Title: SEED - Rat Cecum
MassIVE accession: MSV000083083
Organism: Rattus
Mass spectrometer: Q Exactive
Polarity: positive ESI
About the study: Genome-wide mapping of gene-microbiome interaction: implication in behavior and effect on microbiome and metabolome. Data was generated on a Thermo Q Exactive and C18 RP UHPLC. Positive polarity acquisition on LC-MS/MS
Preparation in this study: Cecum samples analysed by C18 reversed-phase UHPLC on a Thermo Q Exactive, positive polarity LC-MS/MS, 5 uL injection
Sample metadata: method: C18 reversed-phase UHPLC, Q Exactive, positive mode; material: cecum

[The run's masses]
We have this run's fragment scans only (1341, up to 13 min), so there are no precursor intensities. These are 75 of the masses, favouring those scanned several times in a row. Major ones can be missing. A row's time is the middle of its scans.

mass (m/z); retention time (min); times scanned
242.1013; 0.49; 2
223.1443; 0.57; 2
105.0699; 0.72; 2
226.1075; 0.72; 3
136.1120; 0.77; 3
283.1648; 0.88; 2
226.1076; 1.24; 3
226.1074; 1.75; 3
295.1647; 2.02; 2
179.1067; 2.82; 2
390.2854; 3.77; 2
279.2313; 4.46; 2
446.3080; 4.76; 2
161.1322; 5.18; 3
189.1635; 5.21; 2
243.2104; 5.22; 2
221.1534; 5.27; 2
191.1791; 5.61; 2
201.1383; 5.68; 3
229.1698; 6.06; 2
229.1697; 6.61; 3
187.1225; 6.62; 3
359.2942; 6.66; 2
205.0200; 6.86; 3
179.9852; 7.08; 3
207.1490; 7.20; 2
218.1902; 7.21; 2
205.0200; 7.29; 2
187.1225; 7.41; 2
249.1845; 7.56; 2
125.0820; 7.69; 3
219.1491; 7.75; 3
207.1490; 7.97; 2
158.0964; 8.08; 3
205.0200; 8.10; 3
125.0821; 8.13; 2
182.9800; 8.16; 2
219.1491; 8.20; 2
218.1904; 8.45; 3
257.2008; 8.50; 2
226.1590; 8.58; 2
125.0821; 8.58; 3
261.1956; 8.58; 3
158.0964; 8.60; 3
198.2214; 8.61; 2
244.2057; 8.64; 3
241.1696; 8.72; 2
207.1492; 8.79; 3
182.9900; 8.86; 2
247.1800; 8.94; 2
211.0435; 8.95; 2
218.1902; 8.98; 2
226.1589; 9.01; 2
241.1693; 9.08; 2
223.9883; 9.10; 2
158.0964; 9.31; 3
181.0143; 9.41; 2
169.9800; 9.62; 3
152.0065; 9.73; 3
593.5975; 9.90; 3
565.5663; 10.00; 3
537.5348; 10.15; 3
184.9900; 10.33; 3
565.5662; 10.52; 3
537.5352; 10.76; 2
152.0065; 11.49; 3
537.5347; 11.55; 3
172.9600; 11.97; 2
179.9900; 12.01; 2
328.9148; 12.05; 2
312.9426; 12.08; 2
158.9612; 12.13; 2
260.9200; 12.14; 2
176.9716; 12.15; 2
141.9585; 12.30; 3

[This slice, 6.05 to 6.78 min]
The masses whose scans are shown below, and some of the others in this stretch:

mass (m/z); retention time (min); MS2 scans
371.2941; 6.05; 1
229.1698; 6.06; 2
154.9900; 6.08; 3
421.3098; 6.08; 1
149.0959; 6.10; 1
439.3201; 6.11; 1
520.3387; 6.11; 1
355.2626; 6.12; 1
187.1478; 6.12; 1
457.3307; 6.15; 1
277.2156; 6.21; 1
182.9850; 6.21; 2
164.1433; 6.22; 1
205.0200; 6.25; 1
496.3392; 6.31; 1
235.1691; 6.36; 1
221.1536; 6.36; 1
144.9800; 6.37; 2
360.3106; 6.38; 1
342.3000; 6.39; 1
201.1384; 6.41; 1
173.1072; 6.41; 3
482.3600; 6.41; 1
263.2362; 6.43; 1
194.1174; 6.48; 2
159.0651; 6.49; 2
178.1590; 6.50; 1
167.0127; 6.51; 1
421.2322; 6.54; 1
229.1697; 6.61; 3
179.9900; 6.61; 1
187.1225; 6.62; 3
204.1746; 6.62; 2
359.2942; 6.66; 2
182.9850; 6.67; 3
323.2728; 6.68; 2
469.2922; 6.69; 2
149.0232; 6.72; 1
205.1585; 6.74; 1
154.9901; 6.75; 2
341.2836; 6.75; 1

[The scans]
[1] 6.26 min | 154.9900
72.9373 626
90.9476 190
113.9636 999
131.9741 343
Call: Likely inorganic or metal-containing ion.

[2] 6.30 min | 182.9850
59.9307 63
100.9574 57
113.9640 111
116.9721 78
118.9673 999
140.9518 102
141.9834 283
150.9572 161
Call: Likely inorganic or metal-containing ion.

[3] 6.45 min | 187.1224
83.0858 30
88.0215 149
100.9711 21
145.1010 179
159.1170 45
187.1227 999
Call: Best ion formula, uncertain: C12H15N2+.

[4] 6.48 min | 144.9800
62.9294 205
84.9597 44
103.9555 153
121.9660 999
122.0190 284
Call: Likely inorganic or metal-containing ion.

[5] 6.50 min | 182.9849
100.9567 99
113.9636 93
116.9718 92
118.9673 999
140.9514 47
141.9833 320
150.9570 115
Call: Likely inorganic or metal-containing ion.

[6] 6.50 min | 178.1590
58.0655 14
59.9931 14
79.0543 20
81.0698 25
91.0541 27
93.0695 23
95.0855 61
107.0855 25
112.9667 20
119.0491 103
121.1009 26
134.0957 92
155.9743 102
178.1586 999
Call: Best ion formula, uncertain: C12H20N+.
Annotated peaks:
- 178.1586 C12H20N+ (precursor)
- 134.0957 C9H12N+ loss of C3H8
- 121.1009 C9H13+ loss of C3H7N
- 107.0855 C8H11+ loss of C4H9N
- 95.0855 C7H11+ loss of C5H9N
- 93.0695 C7H9+ loss of C5H11N
- 91.0541 C7H7+ loss of C5H13N
- 81.0698 C6H9+ loss of C6H11N
- 79.0543 C6H7+ loss of C6H13N
- 58.0655 C3H8N+

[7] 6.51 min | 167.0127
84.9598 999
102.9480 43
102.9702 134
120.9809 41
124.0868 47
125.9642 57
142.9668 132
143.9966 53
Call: Likely inorganic or metal-containing ion.

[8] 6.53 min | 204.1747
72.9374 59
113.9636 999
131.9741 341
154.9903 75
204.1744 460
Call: The ion is C14H22N+. This ion alone may not settle the call. Some main peaks are unassigned, so the spectrum may be mixed.

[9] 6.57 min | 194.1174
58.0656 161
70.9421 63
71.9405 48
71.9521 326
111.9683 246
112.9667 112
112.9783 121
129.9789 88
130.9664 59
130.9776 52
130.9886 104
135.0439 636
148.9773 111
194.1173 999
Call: C11H16NO2+; most likely C11H16NO2 as [M]+. No structure assigned.

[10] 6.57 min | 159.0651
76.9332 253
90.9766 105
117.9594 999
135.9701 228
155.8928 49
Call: Likely inorganic or metal-containing ion.

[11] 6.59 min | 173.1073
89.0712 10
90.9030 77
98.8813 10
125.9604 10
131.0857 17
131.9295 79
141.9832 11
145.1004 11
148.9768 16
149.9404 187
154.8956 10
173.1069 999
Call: Likely inorganic or metal-containing ion. A better scan would help confirm this.

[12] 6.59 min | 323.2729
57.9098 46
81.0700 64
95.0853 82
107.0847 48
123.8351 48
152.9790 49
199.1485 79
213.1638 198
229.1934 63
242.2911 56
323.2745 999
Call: Best ion formula, uncertain: C24H35+.
Annotated peaks:
- 323.2745 C24H35+ (precursor)
- 213.1638 C16H21+
- 199.1485 C15H19+
- 107.0847 C8H11+
- 95.0853 C7H11+
- 81.0700 C6H9+

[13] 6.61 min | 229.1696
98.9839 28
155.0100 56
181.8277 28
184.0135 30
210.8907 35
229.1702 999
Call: Best ion formula, uncertain: C15H21N2+. A better scan would help confirm this.

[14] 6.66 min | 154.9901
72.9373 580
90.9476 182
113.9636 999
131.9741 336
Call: Likely inorganic or metal-containing ion.

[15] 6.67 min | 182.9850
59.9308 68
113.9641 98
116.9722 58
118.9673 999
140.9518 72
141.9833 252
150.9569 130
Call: Likely inorganic or metal-containing ion.

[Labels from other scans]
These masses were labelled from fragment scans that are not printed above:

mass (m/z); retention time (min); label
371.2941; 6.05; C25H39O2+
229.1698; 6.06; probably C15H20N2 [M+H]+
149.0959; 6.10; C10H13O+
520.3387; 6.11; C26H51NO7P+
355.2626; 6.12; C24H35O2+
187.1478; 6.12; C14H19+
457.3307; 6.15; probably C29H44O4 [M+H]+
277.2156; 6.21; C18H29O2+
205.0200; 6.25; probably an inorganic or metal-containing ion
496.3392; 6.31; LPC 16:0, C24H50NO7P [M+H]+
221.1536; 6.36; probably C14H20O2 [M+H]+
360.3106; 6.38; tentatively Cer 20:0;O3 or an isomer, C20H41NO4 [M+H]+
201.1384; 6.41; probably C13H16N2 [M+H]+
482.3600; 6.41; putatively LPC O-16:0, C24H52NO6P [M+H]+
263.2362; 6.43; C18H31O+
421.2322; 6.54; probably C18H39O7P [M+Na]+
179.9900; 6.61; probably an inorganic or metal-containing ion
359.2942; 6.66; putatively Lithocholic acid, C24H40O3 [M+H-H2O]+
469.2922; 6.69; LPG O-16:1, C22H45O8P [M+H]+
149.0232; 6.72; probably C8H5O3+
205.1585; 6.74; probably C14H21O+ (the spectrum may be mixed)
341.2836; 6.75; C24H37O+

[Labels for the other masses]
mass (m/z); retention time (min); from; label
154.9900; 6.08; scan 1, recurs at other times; probably an inorganic or metal-containing ion (perhaps background, or a peak's tail)
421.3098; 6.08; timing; probably [M+H-2H2O]+ of the molecule that gives 457.3307 (C29H44O4)
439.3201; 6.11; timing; probably [M+H-H2O]+ of the molecule that gives 457.3307 (C29H44O4)
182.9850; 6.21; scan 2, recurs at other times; probably an inorganic or metal-containing ion (perhaps background, or a peak's tail)
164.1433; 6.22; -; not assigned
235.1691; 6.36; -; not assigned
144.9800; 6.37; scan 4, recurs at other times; probably an inorganic or metal-containing ion (perhaps background, or a peak's tail)
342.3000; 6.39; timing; probably [M+H-H2O]+ of the molecule that gives 360.3106 (tentatively Cer 20:0;O3 or an isomer)
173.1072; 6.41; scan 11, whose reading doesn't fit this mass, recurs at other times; not assigned (perhaps background, or a peak's tail)
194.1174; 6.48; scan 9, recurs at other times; probably C11H16NO2 [M]+ (perhaps background, or a peak's tail)
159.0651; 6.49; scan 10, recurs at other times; probably an inorganic or metal-containing ion (perhaps background, or a peak's tail)
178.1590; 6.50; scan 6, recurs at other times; tentatively C12H20N+ (perhaps background, or a peak's tail)
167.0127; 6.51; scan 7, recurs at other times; probably an inorganic or metal-containing ion (perhaps background, or a peak's tail)
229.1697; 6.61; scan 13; tentatively C15H21N2+
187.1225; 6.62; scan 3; tentatively C12H15N2+
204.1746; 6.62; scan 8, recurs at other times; probably C14H22N+ (the spectrum may be mixed) (perhaps background, or a peak's tail)
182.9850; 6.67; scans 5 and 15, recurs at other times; probably an inorganic or metal-containing ion (perhaps background, or a peak's tail)
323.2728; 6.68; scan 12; tentatively C24H35+
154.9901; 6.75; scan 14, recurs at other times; probably an inorganic or metal-containing ion (perhaps background, or a peak's tail)

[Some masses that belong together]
- At 6.15 min, 3 masses probably come from one molecule, C29H44O4: 457.3307 [M+H]+, 439.3201 [M+H-H2O]+ and 421.3098 [M+H-2H2O]+.
- At 6.38 min, 2 masses probably come from one molecule, tentatively Cer 20:0;O3 or an isomer (C20H41NO4): 360.3106 [M+H]+ and 342.3000 [M+H-H2O]+.